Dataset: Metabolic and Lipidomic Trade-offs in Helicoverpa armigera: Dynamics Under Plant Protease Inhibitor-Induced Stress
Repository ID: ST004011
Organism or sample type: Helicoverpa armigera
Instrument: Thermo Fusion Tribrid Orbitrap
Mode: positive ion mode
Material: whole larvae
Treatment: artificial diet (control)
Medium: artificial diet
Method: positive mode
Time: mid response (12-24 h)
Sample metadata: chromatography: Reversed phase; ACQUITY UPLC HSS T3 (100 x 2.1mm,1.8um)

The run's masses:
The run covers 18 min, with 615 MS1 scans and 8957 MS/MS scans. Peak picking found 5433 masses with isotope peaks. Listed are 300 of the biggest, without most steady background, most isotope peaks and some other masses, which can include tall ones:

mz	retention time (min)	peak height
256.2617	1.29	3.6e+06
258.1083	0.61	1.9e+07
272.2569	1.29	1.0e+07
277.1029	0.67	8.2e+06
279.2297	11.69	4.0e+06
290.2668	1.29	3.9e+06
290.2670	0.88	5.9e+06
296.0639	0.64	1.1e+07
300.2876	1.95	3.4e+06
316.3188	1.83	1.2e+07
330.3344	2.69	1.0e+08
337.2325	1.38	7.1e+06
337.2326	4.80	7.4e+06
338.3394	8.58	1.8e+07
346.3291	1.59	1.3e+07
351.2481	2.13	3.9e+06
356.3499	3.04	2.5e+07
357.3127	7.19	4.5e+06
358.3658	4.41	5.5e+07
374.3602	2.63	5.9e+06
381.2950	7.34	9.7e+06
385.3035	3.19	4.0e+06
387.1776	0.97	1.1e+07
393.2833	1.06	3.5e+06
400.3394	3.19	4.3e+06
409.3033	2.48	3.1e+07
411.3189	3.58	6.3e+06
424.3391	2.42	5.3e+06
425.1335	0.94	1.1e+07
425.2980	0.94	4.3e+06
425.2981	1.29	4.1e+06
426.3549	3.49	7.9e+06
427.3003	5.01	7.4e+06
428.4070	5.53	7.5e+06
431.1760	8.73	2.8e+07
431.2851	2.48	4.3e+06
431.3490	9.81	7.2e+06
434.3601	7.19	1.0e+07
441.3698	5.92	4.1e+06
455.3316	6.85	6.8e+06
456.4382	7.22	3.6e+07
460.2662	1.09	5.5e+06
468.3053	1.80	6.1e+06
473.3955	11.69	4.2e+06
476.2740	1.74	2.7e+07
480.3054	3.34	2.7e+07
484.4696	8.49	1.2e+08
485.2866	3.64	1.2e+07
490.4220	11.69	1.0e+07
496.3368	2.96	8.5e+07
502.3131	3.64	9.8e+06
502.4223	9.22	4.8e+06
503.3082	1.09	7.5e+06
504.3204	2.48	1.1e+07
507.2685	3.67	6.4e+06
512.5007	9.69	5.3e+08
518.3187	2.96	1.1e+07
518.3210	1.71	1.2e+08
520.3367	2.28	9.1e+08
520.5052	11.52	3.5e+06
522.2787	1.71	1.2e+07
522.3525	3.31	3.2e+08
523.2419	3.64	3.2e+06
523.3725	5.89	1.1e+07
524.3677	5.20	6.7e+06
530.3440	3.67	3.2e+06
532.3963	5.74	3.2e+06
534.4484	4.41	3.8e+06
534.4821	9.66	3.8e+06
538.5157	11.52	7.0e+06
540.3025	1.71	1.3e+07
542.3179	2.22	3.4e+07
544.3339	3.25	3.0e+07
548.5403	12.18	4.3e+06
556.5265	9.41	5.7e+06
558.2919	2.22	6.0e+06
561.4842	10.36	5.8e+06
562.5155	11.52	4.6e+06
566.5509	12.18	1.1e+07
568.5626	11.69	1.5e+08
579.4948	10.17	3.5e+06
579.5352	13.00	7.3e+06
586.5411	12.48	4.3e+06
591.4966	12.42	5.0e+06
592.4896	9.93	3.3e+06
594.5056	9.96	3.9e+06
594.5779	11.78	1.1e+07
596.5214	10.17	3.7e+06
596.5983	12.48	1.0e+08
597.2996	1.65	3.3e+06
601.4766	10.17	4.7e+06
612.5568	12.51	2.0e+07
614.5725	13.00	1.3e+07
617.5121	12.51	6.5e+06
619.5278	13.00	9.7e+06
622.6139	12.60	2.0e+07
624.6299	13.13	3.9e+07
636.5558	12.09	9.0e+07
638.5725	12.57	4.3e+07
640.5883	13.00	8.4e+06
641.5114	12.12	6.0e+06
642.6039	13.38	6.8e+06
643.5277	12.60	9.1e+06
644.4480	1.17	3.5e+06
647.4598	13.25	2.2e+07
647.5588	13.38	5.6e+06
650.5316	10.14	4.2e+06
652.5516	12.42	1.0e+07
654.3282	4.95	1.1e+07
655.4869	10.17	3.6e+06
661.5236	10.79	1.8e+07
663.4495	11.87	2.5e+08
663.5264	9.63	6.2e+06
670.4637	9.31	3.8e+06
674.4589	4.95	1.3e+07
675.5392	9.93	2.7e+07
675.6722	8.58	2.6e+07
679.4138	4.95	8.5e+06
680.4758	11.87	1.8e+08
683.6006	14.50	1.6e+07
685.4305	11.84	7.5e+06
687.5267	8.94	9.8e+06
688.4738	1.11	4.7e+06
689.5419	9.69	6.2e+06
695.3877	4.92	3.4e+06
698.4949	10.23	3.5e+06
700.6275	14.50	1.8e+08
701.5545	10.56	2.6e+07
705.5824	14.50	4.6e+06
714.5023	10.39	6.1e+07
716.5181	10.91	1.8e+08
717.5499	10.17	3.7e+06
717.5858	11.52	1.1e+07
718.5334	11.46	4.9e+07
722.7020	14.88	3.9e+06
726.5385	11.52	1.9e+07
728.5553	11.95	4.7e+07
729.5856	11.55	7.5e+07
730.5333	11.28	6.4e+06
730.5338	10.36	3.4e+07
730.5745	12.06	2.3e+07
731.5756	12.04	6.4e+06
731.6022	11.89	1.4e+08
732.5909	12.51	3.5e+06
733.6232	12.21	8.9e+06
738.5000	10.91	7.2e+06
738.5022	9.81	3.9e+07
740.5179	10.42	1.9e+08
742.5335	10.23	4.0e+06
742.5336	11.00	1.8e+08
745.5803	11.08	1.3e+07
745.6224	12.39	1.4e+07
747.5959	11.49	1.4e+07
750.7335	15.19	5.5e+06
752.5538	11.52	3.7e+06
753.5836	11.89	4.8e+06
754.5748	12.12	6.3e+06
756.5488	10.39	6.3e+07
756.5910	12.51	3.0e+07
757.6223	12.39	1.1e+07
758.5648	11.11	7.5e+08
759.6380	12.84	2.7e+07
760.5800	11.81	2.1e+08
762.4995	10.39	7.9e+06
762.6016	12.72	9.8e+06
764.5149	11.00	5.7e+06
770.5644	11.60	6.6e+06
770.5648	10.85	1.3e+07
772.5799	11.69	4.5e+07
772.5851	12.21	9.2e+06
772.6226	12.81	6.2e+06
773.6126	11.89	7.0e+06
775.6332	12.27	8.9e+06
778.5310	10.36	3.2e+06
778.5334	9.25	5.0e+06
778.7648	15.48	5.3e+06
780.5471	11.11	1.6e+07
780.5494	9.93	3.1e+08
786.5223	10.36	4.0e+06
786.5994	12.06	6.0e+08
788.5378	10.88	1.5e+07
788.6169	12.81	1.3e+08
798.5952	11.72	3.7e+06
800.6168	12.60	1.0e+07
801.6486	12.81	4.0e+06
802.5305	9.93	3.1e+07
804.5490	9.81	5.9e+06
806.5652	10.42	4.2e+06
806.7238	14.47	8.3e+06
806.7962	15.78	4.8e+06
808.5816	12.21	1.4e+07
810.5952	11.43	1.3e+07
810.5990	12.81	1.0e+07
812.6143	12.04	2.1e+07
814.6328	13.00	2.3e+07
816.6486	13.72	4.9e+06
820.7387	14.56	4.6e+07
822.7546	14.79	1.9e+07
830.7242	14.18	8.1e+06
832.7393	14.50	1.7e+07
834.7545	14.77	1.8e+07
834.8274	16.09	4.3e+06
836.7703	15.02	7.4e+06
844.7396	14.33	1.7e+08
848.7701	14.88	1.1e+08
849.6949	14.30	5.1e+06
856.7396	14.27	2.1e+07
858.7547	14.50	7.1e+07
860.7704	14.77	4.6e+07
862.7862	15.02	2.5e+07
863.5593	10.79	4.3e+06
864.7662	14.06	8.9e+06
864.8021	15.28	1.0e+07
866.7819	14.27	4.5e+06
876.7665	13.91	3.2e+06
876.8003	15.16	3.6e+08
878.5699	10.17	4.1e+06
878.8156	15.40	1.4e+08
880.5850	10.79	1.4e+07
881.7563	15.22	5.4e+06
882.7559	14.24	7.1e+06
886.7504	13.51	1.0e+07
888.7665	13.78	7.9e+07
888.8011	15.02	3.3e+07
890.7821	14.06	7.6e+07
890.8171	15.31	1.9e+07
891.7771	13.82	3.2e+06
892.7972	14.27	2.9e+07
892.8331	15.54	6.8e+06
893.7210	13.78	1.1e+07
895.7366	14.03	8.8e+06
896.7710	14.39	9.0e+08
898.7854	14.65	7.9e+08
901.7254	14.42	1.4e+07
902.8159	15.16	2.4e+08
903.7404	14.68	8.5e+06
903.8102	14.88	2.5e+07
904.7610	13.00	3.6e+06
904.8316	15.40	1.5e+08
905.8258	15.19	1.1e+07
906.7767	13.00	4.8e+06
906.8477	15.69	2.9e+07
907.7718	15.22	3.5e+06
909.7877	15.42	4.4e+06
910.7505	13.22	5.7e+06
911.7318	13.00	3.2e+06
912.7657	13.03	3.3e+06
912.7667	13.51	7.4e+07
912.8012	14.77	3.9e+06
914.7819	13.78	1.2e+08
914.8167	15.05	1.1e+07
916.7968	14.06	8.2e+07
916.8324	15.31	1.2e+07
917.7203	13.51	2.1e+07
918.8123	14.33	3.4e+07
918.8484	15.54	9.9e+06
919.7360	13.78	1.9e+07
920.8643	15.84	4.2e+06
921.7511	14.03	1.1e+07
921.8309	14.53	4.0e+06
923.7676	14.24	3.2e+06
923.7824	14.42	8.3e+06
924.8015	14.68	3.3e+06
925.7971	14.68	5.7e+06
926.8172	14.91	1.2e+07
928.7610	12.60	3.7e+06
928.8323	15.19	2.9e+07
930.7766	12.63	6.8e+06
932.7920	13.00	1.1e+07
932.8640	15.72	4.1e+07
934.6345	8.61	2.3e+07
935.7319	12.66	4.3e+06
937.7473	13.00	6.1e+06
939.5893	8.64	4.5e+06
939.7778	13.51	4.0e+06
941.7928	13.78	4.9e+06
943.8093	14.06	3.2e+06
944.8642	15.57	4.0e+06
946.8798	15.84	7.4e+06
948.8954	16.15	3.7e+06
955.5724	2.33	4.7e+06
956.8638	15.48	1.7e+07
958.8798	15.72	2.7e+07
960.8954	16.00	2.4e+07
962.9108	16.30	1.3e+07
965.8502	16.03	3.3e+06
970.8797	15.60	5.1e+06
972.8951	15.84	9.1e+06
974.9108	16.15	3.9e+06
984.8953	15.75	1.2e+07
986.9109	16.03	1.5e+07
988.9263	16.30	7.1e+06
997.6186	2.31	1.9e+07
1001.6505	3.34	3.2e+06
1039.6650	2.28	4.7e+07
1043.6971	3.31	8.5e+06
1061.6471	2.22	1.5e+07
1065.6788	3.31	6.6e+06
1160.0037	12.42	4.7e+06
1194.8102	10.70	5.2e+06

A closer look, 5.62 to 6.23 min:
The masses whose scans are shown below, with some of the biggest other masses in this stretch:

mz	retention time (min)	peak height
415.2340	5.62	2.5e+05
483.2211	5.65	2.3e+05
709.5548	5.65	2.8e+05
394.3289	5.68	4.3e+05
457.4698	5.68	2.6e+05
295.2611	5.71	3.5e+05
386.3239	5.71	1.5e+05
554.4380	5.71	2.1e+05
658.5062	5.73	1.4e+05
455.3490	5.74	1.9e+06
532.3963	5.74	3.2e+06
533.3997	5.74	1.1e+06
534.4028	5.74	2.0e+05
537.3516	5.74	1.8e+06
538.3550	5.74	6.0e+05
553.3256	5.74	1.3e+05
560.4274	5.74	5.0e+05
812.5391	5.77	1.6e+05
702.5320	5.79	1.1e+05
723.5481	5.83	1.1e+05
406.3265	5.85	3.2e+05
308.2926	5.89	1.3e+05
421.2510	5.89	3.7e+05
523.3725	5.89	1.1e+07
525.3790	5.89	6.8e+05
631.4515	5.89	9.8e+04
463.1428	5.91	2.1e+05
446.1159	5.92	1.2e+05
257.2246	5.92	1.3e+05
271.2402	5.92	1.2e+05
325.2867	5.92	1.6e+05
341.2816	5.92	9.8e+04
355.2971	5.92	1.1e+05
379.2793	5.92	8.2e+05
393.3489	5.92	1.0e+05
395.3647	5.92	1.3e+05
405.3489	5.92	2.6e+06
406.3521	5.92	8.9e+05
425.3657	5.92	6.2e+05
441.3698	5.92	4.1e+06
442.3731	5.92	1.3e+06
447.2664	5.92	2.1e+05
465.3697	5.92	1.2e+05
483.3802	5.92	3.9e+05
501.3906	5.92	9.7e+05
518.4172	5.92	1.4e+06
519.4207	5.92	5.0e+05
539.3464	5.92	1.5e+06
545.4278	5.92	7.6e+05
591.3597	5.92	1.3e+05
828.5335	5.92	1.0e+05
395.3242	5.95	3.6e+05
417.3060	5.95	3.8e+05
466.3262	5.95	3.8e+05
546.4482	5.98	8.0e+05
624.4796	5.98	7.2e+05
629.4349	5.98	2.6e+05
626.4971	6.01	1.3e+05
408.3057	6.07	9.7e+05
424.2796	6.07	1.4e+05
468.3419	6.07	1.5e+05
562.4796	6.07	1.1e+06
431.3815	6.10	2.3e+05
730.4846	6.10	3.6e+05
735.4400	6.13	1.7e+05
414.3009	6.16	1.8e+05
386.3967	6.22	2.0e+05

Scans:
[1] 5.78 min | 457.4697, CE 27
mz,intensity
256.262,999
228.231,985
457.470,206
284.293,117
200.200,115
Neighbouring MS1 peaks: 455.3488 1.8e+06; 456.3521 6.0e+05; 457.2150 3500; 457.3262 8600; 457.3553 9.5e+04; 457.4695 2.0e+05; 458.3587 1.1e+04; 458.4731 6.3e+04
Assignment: Candidate ion formulas, none certain: C28H61N2O2+, score 0.13. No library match.

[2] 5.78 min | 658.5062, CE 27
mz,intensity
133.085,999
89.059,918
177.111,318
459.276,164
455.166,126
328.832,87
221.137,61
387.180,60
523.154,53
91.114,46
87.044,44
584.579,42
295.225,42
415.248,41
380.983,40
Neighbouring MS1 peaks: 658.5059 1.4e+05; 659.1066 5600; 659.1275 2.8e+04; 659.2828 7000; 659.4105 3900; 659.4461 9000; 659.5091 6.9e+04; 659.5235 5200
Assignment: Ion C33H72NO11+, likely [M+NH4]+ of C33H68O11; structure open. Class: Organooxygen compounds.
Ranked candidates for C33H68O11 [M+NH4]+:
C13-Alcohol-10-ethoxylate, CCCCCCCCCCCCCOCCOCCOCCOCCOCCOCCOCCOCCOCCOCCO, p=0.23
CCCCCCCCCCCC(C)OCCOCCOCCOCCOCCOCCOCCOCCOCCOCCO, p=0.20
CC(C)CCCCCCCCCCOCCOCCOCCOCCOCCOCCOCCOCCOCCOCCO, p=0.05
none of these, p=0.52

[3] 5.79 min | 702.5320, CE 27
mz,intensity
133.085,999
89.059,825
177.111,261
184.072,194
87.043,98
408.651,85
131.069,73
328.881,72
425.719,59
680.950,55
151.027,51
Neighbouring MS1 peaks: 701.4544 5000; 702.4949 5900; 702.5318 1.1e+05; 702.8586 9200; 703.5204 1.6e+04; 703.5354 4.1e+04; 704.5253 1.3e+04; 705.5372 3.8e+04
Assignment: Tentatively CCCCCCCCCCCCCOCCOCCOCCOCCOCCOCCOCCOCCOCCOCCOCCO or a related isomer (C35H72O12, [M+NH4]+). Class: Organooxygen compounds.
Ranked candidates for C35H72O12 [M+NH4]+:
CCCCCCCCCCCCCOCCOCCOCCOCCOCCOCCOCCOCCOCCOCCOCCO, p=0.39
CC(C)CCCCCCCCCCOCCOCCOCCOCCOCCOCCOCCOCCOCCOCCOCCO, p=0.04
none of these, p=0.57

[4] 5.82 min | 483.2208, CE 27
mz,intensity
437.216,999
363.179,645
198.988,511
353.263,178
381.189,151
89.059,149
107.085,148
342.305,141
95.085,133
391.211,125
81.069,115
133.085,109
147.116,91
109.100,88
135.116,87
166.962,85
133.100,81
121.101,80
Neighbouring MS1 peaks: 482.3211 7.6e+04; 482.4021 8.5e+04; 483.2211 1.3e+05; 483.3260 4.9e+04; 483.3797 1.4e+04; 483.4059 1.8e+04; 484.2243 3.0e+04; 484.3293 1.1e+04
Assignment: Precursor loses CH2O2 to 437.216. Best ion formula, uncertain: C24H35O10+. The call may need more than this one scan.

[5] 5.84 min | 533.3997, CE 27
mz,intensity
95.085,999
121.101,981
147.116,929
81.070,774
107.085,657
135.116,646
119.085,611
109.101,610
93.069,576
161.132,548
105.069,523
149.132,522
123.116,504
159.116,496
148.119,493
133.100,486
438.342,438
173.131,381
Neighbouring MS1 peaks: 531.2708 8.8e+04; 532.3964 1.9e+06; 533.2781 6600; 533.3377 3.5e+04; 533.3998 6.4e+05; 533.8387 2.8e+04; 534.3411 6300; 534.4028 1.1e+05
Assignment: Ion C32H54NO5+, likely [M+NH4]+ of C32H50O5; structure open. What was isolated is the M+1 isotope of that ion.

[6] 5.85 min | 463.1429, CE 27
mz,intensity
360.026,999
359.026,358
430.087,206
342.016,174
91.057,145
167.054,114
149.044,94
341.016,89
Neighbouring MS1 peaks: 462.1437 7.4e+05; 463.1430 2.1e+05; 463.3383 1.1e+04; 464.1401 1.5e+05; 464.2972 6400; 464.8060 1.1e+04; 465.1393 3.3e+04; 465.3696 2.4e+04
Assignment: Likely siloxane background ion. A better scan would help confirm this.

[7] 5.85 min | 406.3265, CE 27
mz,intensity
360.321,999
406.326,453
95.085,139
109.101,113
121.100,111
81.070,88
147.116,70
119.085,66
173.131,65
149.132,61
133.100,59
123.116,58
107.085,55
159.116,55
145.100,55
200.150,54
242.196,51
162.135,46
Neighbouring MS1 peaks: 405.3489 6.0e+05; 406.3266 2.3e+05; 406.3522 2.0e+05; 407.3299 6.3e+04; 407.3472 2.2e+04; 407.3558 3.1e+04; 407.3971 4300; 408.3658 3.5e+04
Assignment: Precursor loses CH2O2 to 360.321. Ion C23H45NNaO3+, likely [M+Na]+ of C23H45NO3; structure open. Another ion of the same compound would help confirm this.

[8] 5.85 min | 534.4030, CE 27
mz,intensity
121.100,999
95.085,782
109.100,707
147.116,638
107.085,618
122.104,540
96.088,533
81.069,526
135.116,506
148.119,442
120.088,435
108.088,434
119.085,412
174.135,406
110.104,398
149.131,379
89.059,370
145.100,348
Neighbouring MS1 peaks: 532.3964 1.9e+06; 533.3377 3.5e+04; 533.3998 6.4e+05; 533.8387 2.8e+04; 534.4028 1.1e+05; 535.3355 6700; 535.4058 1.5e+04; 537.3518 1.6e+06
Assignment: Best ion formula, uncertain: C32H54NO5+. What was isolated is the M+2 isotope of that ion.

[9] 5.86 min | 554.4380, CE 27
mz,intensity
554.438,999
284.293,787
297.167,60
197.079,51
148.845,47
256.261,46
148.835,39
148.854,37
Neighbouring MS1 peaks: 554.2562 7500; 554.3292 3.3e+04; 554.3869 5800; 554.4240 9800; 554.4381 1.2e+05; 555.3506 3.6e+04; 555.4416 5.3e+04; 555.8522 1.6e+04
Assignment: Candidate ion formulas, none certain: C32H60NO6+, score 0.20. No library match.

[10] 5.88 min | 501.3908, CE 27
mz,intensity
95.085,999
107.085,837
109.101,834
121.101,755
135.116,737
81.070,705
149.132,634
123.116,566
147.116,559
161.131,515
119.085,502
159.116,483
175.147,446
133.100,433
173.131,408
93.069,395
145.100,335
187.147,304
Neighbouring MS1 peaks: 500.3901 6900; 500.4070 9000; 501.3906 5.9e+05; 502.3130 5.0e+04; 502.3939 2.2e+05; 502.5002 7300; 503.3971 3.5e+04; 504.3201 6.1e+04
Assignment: Ion formula C32H53O4+; adduct and structure open. Class: Prenol lipids.

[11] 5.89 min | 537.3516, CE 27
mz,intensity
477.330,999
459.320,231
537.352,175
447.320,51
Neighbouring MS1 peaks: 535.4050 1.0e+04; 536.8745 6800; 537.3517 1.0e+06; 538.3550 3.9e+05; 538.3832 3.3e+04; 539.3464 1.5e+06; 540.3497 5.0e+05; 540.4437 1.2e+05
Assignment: Precursor loses C2H4O2 to 477.330. Best ion formula, uncertain: C32H50NaO5+.
Ranked candidates for C32H50O5 [M+Na]+:
Alisol B 23-acetate, CC(=O)OC(CC(C)C1=C2CC(O)C3C4(C)CCC(=O)C(C)(C)C4CCC3(C)C2(C)CC1)C1OC1(C)C, p=0.37
Integracide B, C=C(CCC(C)C1CC=C2C3=C(C(O)C(OC(C)=O)C21C)C1(C)CC(O)C(O)C(C)(C)C1CC3)C(C)C, p=0.09
none of these, p=0.54

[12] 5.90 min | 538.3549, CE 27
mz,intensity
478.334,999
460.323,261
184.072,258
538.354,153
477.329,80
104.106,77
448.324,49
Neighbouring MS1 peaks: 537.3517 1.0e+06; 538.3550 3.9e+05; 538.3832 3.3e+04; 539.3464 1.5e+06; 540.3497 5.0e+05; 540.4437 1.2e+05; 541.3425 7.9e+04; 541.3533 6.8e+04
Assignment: Precursor loses C2H4O2 to 478.334. By mass alone: 104.106 C5H14NO+. Candidate ion formulas, none certain: C30H52NO5S+, score 0.15. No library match.

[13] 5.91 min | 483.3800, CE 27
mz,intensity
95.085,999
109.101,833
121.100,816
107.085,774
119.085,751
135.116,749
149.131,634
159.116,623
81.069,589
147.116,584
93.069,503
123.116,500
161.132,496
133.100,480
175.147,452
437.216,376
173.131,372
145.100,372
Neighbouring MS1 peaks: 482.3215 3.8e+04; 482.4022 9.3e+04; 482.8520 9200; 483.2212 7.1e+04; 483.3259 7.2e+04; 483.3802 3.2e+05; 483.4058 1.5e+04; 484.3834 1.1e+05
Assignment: Elutes with scan 10, and the two masses fit one molecule, C32H52O4, as [M+H]+ there and [M+H-H2O]+ here. So this ion is probably C32H51O3+.

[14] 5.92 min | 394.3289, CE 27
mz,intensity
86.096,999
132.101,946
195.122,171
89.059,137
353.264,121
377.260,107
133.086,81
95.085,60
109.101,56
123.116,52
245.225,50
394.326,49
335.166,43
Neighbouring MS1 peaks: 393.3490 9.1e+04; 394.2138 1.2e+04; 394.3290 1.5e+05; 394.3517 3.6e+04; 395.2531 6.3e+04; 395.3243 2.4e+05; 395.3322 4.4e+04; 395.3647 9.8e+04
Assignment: Probably FA 18:2 amide of leucine, C24H43NO3, as [M+H]+.

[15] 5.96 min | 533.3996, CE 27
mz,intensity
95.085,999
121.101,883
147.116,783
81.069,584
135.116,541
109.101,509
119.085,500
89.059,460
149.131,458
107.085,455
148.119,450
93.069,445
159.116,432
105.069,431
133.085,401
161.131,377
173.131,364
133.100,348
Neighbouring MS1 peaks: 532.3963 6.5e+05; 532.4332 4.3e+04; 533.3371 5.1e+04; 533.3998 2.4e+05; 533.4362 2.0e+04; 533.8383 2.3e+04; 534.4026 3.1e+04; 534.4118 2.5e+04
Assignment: Ion C32H54NO5+, likely [M+NH4]+ of C32H50O5; structure open. What was isolated is the M+1 isotope of that ion.

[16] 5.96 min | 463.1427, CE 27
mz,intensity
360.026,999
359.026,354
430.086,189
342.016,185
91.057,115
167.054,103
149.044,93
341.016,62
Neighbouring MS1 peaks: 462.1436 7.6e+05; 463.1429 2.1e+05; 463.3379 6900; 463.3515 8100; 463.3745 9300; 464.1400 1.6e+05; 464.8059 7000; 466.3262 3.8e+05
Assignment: Likely siloxane background ion. A better scan would help confirm this.

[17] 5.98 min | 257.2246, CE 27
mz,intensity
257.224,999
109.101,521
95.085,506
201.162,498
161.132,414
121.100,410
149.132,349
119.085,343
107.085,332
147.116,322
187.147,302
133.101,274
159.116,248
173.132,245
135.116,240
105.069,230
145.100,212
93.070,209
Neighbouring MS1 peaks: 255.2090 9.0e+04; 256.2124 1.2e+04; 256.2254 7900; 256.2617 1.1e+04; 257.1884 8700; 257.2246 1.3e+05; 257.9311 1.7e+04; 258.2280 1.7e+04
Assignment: Ion formula C19H29+; adduct and structure open.
Ranked candidates:
Androstane-3,17-diol, CC12CCC3C(CCC4CC(O)CCC43C)C1CCC2O as [M+H-2H2O]+, p=0.13
CC12CCCC1C1CC=C3CC(O)CCC3(C)C1CC2 as [M+H-H2O]+, p=0.09
CC12CCCC=C1CCC1C2CCC2(C)C(O)CCC12 as [M+H-H2O]+, p=0.09
none of these, p=0.69

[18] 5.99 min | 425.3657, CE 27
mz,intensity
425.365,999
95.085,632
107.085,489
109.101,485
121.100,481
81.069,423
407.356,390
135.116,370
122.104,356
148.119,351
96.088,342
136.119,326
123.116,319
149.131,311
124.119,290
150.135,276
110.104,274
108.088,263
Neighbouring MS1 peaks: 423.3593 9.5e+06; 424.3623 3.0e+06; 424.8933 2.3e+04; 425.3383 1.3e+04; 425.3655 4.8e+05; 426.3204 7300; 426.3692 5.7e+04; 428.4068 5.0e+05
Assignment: Precursor loses H2O to 407.356. Best ion formula, uncertain: C26H49O4+. The call may need more than this one scan.

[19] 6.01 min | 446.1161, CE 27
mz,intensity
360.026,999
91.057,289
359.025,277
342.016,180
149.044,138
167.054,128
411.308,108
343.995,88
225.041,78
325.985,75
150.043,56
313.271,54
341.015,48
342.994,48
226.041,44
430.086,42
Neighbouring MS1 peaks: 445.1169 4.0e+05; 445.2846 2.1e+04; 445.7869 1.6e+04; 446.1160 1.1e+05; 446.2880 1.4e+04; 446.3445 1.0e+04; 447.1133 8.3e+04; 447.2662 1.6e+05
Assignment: No formula scored well. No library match. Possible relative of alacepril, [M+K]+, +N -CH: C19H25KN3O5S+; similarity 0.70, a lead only.

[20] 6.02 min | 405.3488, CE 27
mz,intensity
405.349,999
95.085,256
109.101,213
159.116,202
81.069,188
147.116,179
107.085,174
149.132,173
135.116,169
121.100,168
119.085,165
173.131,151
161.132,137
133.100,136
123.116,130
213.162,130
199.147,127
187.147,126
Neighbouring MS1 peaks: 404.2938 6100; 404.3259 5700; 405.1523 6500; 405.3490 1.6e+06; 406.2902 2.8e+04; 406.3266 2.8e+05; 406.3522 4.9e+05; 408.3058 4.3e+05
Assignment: Best ion formula, uncertain: C30H45+.

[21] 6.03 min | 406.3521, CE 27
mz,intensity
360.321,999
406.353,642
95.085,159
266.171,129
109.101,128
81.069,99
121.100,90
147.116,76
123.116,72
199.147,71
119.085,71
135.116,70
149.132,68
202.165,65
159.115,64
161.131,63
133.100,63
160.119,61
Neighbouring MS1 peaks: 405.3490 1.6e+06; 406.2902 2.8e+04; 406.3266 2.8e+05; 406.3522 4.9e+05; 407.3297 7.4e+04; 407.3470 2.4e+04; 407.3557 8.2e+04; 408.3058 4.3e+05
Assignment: Best ion formula, uncertain: C30H45+. What was isolated is the M+1 isotope of that ion.

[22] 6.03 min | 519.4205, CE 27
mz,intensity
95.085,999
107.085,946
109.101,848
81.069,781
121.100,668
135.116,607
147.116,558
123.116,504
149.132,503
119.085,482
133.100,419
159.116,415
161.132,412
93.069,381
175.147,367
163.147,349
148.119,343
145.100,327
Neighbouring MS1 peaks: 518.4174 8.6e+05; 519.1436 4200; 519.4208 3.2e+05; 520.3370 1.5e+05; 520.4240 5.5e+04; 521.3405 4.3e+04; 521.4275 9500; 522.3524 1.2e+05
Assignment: Ion C32H56NO4+, likely [M+NH4]+ of C32H52O4; structure open. What was isolated is the M+1 isotope of that ion.

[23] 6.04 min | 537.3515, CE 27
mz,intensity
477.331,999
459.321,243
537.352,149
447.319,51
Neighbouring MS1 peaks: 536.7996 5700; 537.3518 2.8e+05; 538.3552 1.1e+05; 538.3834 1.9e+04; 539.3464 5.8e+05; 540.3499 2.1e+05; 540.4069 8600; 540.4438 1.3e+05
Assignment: Precursor loses C2H4O2 to 477.331. Best ion formula, uncertain: C32H50NaO5+.
Ranked candidates for C32H50O5 [M+Na]+:
Alisol B 23-acetate, CC(=O)OC(CC(C)C1=C2CC(O)C3C4(C)CCC(=O)C(C)(C)C4CCC3(C)C2(C)CC1)C1OC1(C)C, p=0.37
Integracide B, C=C(CCC(C)C1CC=C2C3=C(C(O)C(OC(C)=O)C21C)C1(C)CC(O)C(O)C(C)(C)C1CC3)C(C)C, p=0.09
none of these, p=0.54

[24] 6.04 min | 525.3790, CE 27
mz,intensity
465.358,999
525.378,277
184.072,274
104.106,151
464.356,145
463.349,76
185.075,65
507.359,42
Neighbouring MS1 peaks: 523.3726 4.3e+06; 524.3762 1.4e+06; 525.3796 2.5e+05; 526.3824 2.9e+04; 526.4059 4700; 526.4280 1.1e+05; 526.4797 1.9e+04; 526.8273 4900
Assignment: Precursor loses C2H4O2 to 465.358. Best ion formula, uncertain: C32H52NaO4+. What was isolated is the M+2 isotope of that ion.

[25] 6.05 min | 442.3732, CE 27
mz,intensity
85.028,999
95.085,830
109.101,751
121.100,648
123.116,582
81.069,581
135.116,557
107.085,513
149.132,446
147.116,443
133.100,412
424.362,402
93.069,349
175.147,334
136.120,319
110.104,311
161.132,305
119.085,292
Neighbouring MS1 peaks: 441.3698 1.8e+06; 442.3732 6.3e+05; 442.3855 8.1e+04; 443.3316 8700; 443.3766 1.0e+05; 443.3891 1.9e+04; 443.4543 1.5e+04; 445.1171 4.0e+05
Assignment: Precursor loses H2O to 424.362. Ion formula C30H49O2+; adduct and structure open. Class: Prenol lipids. What was isolated is the M+1 isotope of that ion.

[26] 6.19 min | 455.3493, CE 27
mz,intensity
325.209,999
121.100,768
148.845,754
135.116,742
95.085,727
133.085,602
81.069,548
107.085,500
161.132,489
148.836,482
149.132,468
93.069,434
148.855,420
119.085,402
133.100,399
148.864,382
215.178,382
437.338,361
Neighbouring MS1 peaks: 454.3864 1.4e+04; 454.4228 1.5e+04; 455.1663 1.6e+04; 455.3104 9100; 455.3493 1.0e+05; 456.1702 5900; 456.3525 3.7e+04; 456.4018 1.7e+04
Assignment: Precursor loses H2O to 437.338. Best ion formula, uncertain: C30H47O3+.

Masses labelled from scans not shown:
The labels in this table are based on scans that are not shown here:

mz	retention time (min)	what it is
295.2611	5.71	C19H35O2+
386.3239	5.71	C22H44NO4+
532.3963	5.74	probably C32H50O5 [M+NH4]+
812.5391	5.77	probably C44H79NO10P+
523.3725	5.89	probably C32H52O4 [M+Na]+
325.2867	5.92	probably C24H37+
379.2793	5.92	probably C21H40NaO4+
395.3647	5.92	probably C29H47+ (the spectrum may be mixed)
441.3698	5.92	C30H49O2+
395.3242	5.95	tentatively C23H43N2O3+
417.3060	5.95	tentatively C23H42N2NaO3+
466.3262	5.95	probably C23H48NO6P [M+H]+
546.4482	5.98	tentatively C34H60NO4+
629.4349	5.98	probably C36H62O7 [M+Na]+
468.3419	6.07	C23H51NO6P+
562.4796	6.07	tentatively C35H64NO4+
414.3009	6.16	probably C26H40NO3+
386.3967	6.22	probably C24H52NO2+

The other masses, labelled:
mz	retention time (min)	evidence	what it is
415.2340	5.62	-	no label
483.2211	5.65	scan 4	tentatively C24H35O10+
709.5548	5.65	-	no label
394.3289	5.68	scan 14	likely FA 18:2 amide of leucine, C24H43NO3 [M+H]+
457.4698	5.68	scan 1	no label
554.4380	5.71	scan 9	no label
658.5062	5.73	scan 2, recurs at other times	probably C33H68O11 [M+NH4]+ (perhaps background, or a peak's tail)
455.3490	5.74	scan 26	tentatively C30H47O3+
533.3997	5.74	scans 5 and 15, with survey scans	probably an isotope peak of 532.3963
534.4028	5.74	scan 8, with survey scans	probably an isotope peak of 532.3963
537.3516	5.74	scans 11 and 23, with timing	probably [M+Na]+ of the molecule that gives 532.3963 (C32H50O5)
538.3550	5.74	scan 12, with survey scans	probably an isotope peak of 537.3516
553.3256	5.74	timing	probably [M+K]+ of the molecule that gives 532.3963 (C32H50O5)
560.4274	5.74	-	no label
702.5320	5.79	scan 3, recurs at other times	tentatively CCCCCCCCCCCCCOCCOCCOCCOCCOCCOCCOCCOCCOCCOCCOCCO or an isomer, C35H72O12 [M+NH4]+, usually a lab contaminant (perhaps background, or a peak's tail)
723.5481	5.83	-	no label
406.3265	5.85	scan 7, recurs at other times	probably C23H45NO3 [M+Na]+ (perhaps background, or a peak's tail)
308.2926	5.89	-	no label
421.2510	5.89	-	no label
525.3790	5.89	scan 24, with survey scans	probably an isotope peak of 523.3725
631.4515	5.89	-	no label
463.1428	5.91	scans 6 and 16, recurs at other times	probably a siloxane background ion (perhaps background, or a peak's tail)
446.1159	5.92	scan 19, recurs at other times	no label (perhaps background, or a peak's tail)
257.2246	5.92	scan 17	C19H29+
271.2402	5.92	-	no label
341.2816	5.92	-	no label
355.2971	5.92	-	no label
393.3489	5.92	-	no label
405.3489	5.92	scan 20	tentatively C30H45+
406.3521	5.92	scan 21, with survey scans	probably an isotope peak of 405.3489
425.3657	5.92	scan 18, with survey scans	probably an isotope peak of 423.3594, and not the ion that its scan alone suggests
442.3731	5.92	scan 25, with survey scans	probably an isotope peak of 441.3698
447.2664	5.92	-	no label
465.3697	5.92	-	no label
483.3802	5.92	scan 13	probably C32H50O3 [M+H]+
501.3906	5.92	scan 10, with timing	probably [M+H]+ of the molecule that gives 523.3725 (C32H52O4)
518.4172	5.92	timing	probably [M+NH4]+ of the molecule that gives 523.3725 (C32H52O4)
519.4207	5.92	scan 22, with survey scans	probably an isotope peak of 518.4172
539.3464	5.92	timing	probably [M+K]+ of the molecule that gives 523.3725 (C32H52O4)
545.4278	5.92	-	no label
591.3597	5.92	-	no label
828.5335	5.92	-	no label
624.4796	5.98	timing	probably [M+NH4]+ of the molecule that gives 629.4349 (C36H62O7)
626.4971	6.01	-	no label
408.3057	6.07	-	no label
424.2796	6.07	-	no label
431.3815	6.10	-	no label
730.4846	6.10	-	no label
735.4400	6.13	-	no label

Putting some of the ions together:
- At 5.74 min, 3 masses probably come from one molecule, C32H50O5: 532.3963 [M+NH4]+, 537.3516 [M+Na]+ and 553.3256 [M+K]+.
- At 5.89 min, 4 masses probably come from one molecule, C32H52O4: 523.3725 [M+Na]+, 501.3906 [M+H]+, 518.4172 [M+NH4]+ and 539.3464 [M+K]+.
- At 5.98 min, 2 masses probably come from one molecule, C36H62O7: 629.4349 [M+Na]+ and 624.4796 [M+NH4]+.